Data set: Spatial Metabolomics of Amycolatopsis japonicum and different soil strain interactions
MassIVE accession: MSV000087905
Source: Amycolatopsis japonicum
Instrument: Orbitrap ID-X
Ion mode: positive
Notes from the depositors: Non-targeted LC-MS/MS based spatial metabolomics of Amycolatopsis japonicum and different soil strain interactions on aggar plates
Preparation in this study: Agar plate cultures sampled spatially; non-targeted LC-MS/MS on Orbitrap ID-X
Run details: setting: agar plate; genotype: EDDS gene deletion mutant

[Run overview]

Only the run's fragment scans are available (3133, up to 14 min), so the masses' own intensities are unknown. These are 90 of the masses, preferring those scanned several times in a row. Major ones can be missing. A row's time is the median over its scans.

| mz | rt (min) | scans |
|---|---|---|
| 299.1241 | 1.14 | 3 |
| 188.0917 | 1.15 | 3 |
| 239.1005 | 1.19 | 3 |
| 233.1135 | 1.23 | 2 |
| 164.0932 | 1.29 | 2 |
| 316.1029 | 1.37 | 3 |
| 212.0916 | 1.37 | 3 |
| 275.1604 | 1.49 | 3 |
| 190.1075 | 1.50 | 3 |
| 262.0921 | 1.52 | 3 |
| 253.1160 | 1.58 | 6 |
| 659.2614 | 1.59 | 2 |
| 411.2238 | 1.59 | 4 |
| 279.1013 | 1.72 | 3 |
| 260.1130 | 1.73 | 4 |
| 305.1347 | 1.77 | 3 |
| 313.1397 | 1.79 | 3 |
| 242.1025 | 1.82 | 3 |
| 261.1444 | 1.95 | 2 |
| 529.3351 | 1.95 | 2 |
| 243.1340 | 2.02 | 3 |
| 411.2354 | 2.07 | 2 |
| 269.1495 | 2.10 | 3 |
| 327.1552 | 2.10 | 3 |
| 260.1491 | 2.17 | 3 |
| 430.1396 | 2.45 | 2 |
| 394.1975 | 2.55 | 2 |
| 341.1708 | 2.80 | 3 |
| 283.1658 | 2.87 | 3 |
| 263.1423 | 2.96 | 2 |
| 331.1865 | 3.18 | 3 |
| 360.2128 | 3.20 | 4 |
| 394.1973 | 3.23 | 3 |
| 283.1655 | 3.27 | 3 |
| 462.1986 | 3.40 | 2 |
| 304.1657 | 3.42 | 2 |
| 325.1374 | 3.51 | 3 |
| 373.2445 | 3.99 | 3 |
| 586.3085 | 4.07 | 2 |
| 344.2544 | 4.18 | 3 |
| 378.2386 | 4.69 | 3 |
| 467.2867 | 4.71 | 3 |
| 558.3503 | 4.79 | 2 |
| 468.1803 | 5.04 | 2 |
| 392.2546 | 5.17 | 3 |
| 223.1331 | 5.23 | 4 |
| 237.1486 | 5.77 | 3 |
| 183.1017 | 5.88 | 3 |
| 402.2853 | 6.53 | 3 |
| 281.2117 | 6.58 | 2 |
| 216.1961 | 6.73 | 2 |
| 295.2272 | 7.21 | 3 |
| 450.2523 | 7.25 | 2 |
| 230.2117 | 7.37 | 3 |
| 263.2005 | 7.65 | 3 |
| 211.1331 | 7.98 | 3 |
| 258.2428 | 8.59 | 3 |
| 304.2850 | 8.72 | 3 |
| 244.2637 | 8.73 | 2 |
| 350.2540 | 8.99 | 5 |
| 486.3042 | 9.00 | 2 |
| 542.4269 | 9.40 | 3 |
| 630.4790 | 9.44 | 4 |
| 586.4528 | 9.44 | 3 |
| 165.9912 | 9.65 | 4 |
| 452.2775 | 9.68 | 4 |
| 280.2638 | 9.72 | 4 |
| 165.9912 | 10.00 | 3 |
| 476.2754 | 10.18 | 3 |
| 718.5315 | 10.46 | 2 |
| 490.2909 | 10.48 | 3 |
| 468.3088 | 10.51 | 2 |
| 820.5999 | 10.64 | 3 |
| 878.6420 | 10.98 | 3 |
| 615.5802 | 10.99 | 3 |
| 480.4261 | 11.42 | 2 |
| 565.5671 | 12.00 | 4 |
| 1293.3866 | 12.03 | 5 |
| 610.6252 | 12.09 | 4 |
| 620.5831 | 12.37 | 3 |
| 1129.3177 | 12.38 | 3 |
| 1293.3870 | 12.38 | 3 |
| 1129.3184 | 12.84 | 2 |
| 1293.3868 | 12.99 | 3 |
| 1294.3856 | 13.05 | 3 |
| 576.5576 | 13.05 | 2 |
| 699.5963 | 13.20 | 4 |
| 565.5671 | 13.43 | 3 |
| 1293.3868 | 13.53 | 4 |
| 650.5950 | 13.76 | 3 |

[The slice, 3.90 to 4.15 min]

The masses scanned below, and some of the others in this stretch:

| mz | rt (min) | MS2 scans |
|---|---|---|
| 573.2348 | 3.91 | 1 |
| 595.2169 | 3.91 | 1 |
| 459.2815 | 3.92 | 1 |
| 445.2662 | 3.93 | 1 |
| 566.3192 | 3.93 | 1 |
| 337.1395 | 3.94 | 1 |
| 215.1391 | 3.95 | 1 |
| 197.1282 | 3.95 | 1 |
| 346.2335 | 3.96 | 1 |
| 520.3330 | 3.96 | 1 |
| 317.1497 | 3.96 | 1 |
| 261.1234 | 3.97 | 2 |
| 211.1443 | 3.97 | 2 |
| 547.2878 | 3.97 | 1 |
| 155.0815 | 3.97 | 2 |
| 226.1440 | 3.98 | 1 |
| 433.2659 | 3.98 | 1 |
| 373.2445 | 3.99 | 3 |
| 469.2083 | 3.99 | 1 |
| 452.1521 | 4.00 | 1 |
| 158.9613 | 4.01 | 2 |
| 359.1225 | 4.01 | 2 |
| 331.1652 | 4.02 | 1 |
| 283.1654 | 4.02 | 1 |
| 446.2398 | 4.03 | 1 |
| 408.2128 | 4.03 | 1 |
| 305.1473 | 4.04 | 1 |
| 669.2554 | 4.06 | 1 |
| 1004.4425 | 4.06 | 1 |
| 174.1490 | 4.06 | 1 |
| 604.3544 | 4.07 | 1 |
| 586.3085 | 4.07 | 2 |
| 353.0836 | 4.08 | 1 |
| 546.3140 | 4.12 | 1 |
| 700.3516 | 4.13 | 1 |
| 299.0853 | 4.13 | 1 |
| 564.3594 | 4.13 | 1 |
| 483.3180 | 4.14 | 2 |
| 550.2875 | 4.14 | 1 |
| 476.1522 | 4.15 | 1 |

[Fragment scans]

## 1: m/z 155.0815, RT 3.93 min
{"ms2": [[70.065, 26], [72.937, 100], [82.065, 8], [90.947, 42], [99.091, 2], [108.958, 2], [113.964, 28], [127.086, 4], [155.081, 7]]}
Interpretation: Best ion formula, uncertain: C7H11N2O2+. Much of the strong signal is not assigned to this ion.

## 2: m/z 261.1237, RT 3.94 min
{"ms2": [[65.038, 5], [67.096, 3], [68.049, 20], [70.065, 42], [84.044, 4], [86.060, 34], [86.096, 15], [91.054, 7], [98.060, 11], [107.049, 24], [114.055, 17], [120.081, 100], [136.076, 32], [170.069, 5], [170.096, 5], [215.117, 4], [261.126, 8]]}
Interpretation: Ion formula C14H17N2O3+; adduct and structure open. Likely class: Carboxylic acids and derivatives.
Annotated peaks: 65.038 C5H5+; 68.049 C4H6N+; 70.065 C4H8N+; 84.044 C4H6NO+; 86.060 C4H8NO+; 86.096 C5H12N+; 91.054 C7H7+; 98.060 C5H8NO+; 107.049 C7H7O+; 114.055 C5H8NO2+; 120.081 C8H10N+; 136.076 C8H10NO+; 170.096 C12H12N+ (C2H5NO3 lost); 215.117 C13H15N2O+ (CH2O2 lost); 261.126 precursor

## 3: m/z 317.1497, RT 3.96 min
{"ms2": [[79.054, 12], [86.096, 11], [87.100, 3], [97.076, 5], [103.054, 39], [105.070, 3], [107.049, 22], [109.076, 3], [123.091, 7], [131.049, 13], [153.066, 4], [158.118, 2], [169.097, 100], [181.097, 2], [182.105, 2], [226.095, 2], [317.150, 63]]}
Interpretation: Ion formula C17H21N2O4+; adduct and structure open.
Annotated peaks: 79.054 C6H7+; 86.096 C5H12N+; 97.076 C5H9N2+; 103.054 C8H7+; 107.049 C7H7O+; 123.091 C7H11N2+; 131.049 C9H7O+; 169.097 C8H13N2O2+; 317.150 precursor

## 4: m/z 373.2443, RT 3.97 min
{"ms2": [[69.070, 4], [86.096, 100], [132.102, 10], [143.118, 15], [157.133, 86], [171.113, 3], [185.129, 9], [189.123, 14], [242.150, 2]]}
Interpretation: C17H33N4O5+; most likely C17H32N4O5 as [M+H]+. No structure assigned. Likely class: Polypeptides.
Annotated peaks: 69.070 C5H9+; 86.096 C5H12N+; 132.102 C6H14NO2+; 143.118 C7H15N2O+; 157.133 C8H17N2O+; 185.129 C9H17N2O2+; 189.123 C8H17N2O3+

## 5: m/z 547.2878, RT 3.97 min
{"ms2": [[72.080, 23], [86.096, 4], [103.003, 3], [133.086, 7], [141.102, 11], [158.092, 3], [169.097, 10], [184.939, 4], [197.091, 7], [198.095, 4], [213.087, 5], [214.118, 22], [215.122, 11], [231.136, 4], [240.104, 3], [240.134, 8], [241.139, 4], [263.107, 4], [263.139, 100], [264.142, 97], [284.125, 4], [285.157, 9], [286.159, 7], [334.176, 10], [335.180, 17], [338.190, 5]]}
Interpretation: C26H39N6O7+; most likely C26H38N6O7 as [M+H]+. No structure assigned.
Structure candidates for C26H38N6O7 [M+H]+, most likely first: 0.15 CC(N)C(=O)NC(C)C(=O)NC(C)C(=O)NC(C)C(=O)N1CCCC1C(=O)NC(Cc1ccccc1)C(=O)O; 0.11 CC(NC(=O)C(CC(N)=O)NC(=O)C(N)C(C)C)C(=O)N1CCCC1C(=O)NC(Cc1ccccc1)C(=O)O (in silico); 0.74 none of these
Annotated peaks: 72.080 C4H10N+; 86.096 C5H12N+; 141.102 C7H13N2O+; 169.097 C8H13N2O2+; 197.091 C9H13N2O3+; 214.118 C9H16N3O3+; 231.136 C11H15N6+; 240.134 C11H18N3O3+; 241.139 C8H21N2O6+; 263.107 C18H15O2+; 263.139 C14H19N2O3+; 286.159 C21H20N+; 334.176 C17H24N3O4+; 335.180 C14H27N2O7+

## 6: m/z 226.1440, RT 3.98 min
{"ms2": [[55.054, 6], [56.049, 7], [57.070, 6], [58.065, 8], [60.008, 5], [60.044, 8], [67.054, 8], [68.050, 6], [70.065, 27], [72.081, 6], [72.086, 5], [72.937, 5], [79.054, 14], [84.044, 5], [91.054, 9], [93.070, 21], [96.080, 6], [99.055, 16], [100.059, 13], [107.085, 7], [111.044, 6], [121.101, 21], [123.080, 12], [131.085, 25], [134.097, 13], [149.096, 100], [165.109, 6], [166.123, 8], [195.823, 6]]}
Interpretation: Ion formula C12H20NO3+; adduct and structure open.
Annotated peaks: 55.054 C4H7+; 56.049 C3H6N+; 57.070 C4H9+; 58.065 C3H8N+; 60.008 CH2NO2+; 60.044 C2H6NO+; 67.054 C5H7+; 68.050 C4H6N+; 70.065 C4H8N+; 72.081 C4H10N+; 79.054 C6H7+; 84.044 C4H6NO+; 91.054 C7H7+; 93.070 C7H9+; 96.080 C6H10N+; 107.085 C8H11+; 111.044 C6H7O2+; 121.101 C9H13+; 123.080 C8H11O+; 131.085 C10H11+; 134.097 C9H12N+ (C3H8O3 lost); 149.096 C10H13O+ (C2H7NO2 lost); 166.123 C10H16NO+ (C2H4O2 lost)

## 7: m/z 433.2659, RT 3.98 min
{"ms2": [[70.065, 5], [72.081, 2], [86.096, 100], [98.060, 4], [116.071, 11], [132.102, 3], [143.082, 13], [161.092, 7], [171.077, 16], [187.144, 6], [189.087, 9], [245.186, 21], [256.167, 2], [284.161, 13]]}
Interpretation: C19H37N4O7+; most likely C19H36N4O7 as [M+H]+. No structure assigned.
Annotated peaks: 70.065 C4H8N+; 86.096 C5H12N+; 116.071 C5H10NO2+; 143.082 C6H11N2O2+; 161.092 C6H13N2O3+; 171.077 C7H11N2O3+; 187.144 C9H19N2O2+; 189.087 C7H13N2O4+; 245.186 C12H25N2O3+; 284.161 C15H24O5+•

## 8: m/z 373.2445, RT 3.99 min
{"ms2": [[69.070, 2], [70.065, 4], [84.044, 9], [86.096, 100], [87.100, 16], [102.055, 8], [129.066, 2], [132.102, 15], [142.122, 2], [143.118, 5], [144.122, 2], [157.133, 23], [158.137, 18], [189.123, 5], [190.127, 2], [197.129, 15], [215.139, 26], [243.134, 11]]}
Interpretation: C17H33N4O5+; most likely C17H32N4O5 as [M+H]+. No structure assigned.
Annotated peaks: 70.065 C4H8N+; 84.044 C4H6NO+; 86.096 C5H12N+; 102.055 C4H8NO2+; 132.102 C6H14NO2+; 143.118 C7H15N2O+; 157.133 C8H17N2O+; 189.123 C8H17N2O3+; 197.129 C10H17N2O2+; 215.139 C10H19N2O3+; 243.134 C11H19N2O4+

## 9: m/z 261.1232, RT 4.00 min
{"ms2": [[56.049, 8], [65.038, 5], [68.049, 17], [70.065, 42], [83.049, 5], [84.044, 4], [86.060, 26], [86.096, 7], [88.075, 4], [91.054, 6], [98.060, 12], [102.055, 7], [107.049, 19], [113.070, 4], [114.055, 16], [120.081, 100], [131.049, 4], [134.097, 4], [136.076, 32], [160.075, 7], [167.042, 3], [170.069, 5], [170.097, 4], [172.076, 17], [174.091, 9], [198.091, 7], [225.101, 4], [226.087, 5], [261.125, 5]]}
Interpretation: C14H17N2O3+; most likely C14H16N2O3 as [M+H]+. No structure assigned.
Annotated peaks: 56.049 C3H6N+; 65.038 C5H5+; 68.049 C4H6N+; 70.065 C4H8N+; 83.049 C5H7O+; 86.060 C4H8NO+; 86.096 C5H12N+; 91.054 C7H7+; 98.060 C5H8NO+; 102.055 C4H8NO2+; 107.049 C7H7O+; 114.055 C5H8NO2+; 120.081 C8H10N+; 134.097 C9H12N+; 136.076 C8H10NO+; 160.075 C10H10NO+; 172.076 C11H10NO+ (C3H7NO2 lost); 174.091 C11H12NO+ (C3H5NO2 lost); 198.091 C13H12NO+ (CH5NO2 lost); 225.101 C14H13N2O+ (2 H2O lost); 226.087 C14H12NO2+ (H2O + NH3 lost); 261.125 precursor

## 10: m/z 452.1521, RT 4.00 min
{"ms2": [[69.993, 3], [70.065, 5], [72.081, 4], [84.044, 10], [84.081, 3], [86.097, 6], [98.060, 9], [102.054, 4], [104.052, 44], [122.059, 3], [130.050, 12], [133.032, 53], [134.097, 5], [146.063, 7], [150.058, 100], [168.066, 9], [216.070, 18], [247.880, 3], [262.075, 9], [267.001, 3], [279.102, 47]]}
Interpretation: C17H30N3O7S2+; most likely C17H29N3O7S2 as [M+H]+. No structure assigned.
Structure candidates for C17H29N3O7S2 [M+H]+, most likely first: 0.22 CSCCC(NC(=O)CCC(NC(=O)C(CCSC)NC(C)=O)C(=O)O)C(=O)O (in silico); 0.78 none of these
Annotated peaks: 70.065 C4H8N+; 84.044 C4H6NO+; 86.097 C5H12N+; 98.060 C5H8NO+; 102.054 C4H8NO2+; 104.052 C4H10NS+; 130.050 C5H8NO3+; 133.032 C5H9O2S+; 134.097 C9H12N+; 146.063 C6H12NOS+; 150.058 C5H12NO2S+; 168.066 C8H10NO3+; 216.070 C9H14NO3S+; 262.075 C10H16NO5S+; 279.102 C10H19N2O5S+

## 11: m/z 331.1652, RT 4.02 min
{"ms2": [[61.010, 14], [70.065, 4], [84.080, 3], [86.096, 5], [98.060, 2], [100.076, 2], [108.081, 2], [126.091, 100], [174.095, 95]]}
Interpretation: Best ion formula, uncertain: C18H23N2O4+. This scan alone may not settle the call. Much of the strong signal is not assigned to this ion.

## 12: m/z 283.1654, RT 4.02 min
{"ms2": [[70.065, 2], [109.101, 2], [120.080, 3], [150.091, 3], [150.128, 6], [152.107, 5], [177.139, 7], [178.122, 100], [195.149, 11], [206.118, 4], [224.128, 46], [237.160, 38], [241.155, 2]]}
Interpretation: C14H23N2O4+; most likely C14H22N2O4 as [M+H]+. No structure assigned.
Annotated peaks: 150.128 C10H16N+; 152.107 C9H14NO+; 177.139 C11H17N2+; 178.122 C11H16NO+; 195.149 C11H19N2O+ (C3H4O3 lost); 224.128 C12H18NO3+ (C2H5NO lost); 237.160 C13H21N2O2+ (CH2O2 lost)

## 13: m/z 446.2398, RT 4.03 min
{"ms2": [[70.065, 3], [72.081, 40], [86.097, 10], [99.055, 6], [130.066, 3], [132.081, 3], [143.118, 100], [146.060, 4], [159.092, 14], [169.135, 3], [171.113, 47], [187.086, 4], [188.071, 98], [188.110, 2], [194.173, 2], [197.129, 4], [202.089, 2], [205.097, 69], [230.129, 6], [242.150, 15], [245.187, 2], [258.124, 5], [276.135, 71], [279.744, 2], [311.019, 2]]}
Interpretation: C22H32N5O5+; most likely C22H31N5O5 as [M+H]+. No structure assigned.
Structure candidates for C22H31N5O5 [M+H]+, most likely first: 0.12 CC(N)C(=O)NC(C(=O)NC(C)C(=O)NC(Cc1c[nH]c2ccccc12)C(=O)O)C(C)C (in silico); 0.03 CC(NC(=O)C(C)NC(=O)C(N)C(C)C)C(=O)NC(Cc1c[nH]c2ccccc12)C(=O)O (in silico); 0.85 none of these
Annotated peaks: 72.081 C4H10N+; 86.097 C5H12N+; 99.055 C4H7N2O+; 143.118 C7H15N2O+; 146.060 C9H8NO+; 159.092 C10H11N2+; 171.113 C8H15N2O2+; 188.071 C11H10NO2+; 205.097 C11H13N2O2+; 230.129 C13H16N3O+; 242.150 C11H20N3O3+; 258.124 C14H16N3O2+; 276.135 C14H18N3O3+

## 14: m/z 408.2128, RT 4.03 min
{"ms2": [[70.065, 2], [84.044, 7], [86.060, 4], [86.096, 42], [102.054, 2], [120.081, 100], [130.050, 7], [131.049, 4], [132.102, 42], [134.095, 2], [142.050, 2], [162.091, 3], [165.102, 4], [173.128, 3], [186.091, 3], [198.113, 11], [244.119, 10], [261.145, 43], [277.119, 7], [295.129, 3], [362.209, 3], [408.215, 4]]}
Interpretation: C20H30N3O6+; most likely C20H29N3O6 as [M+H]+. No structure assigned. Likely class: Carboxylic acids and derivatives.
Structure candidates for C20H29N3O6 [M+H]+, most likely first: 0.16 CC(C)CC(NC(=O)CCC(NC(=O)C(N)Cc1ccccc1)C(=O)O)C(=O)O (in silico); 0.84 none of these
Annotated peaks: 84.044 C4H6NO+; 86.060 C4H8NO+; 86.096 C5H12N+; 120.081 C8H10N+; 130.050 C5H8NO3+; 132.102 C6H14NO2+; 198.113 C10H16NO3+; 261.145 C11H21N2O5+; 277.119 C14H17N2O4+; 408.215 precursor

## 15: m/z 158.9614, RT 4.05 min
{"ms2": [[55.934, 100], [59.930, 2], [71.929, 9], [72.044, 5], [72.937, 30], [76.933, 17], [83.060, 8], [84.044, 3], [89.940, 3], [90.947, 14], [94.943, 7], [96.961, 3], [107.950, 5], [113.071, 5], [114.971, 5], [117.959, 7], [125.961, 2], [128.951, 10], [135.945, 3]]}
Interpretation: Reads as salt cluster ion.

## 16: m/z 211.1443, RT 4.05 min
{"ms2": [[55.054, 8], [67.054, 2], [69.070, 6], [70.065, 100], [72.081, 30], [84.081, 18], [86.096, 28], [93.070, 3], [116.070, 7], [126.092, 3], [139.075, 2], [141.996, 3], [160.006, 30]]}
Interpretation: Ion formula C11H19N2O2+; adduct and structure open.
Annotated peaks: 55.054 C4H7+; 69.070 C5H9+; 70.065 C4H8N+; 72.081 C4H10N+; 84.081 C5H10N+; 86.096 C5H12N+; 116.070 C5H10NO2+ (C6H9N lost)

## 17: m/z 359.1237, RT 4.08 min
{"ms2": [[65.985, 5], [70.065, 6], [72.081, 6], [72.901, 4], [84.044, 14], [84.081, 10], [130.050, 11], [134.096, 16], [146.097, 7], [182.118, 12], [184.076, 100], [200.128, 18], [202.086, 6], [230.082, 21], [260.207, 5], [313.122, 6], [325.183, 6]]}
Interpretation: Neutral losses: C5H7NO3 to 230.082. Fragments with one fitting formula: 146.097 C10H12N+, 134.096 C9H12N+, 130.050 C5H8NO3+, 84.081 C5H10N+, 84.044 C4H6NO+, 72.081 C4H10N+, 70.065 C4H8N+.

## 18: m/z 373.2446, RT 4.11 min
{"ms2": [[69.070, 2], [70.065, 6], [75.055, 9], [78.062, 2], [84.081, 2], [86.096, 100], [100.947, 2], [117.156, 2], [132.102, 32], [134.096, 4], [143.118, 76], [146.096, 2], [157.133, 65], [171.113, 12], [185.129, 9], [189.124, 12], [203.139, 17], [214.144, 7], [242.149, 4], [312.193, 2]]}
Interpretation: C17H33N4O5+; most likely C17H32N4O5 as [M+H]+. No structure assigned.
Annotated peaks: 70.065 C4H8N+; 75.055 C2H7N2O+; 86.096 C5H12N+; 132.102 C6H14NO2+; 143.118 C7H15N2O+; 157.133 C8H17N2O+; 171.113 C8H15N2O2+; 185.129 C9H17N2O2+; 189.124 C8H17N2O3+; 203.139 C9H19N2O3+; 214.144 C11H20NO3+; 242.149 C11H20N3O3+

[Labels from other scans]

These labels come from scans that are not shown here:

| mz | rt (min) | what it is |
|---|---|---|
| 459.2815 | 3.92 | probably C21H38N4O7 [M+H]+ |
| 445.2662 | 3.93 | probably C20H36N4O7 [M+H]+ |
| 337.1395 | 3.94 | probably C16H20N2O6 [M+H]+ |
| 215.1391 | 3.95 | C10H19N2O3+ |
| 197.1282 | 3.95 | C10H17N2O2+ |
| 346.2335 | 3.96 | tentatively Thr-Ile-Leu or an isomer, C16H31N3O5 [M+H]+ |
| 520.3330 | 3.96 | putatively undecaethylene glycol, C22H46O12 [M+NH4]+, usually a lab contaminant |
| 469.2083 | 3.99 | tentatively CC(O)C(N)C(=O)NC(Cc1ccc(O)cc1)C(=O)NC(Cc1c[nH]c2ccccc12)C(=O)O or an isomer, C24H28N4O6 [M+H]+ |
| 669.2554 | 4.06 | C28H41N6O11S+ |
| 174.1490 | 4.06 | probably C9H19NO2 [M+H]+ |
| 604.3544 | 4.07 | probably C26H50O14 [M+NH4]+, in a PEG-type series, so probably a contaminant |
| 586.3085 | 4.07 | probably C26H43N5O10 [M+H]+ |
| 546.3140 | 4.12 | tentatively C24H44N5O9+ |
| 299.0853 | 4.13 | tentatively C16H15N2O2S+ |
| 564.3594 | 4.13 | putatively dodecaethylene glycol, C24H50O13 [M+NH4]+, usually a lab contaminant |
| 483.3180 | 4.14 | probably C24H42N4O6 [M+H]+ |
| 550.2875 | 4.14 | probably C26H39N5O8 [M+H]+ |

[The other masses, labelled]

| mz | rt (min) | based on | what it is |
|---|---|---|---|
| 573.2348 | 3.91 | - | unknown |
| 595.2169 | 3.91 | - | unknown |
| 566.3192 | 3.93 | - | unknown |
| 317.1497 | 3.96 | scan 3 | C17H21N2O4+ |
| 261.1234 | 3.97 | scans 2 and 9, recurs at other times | probably C14H16N2O3 [M+H]+ (perhaps background, or a peak's tail) |
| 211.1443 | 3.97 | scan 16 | C11H19N2O2+ |
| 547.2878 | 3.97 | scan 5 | probably C26H38N6O7 [M+H]+ |
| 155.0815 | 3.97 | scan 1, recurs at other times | tentatively C7H11N2O2+ (the spectrum may be mixed) (perhaps background, or a peak's tail) |
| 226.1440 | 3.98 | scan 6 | C12H20NO3+ |
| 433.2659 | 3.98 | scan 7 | probably C19H36N4O7 [M+H]+ |
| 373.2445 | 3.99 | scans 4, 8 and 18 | probably C17H32N4O5 [M+H]+ |
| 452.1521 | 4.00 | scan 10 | probably C17H29N3O7S2 [M+H]+ |
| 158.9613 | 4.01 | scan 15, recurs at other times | probably a salt cluster ion (perhaps background, or a peak's tail) |
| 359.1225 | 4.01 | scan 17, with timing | probably [M+Na]+ of the molecule that gives 337.1395 (C16H20N2O6) |
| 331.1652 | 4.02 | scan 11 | tentatively C18H23N2O4+ (the spectrum may be mixed) |
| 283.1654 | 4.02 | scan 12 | probably C14H22N2O4 [M+H]+ |
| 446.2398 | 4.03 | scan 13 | probably C22H31N5O5 [M+H]+ |
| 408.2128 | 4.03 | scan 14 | probably C20H29N3O6 [M+H]+ |
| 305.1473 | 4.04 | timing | probably [M+Na]+ of the molecule that gives 283.1654 (C14H22N2O4) |
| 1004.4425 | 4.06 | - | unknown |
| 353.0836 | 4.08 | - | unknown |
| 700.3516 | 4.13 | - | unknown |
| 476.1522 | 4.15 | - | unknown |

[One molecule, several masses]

- At 3.94 min, 2 masses probably come from one molecule, C16H20N2O6: 337.1395 [M+H]+ and 359.1225 [M+Na]+.
- At 4.02 min, 2 masses probably come from one molecule, C14H22N2O4: 283.1654 [M+H]+ and 305.1473 [M+Na]+.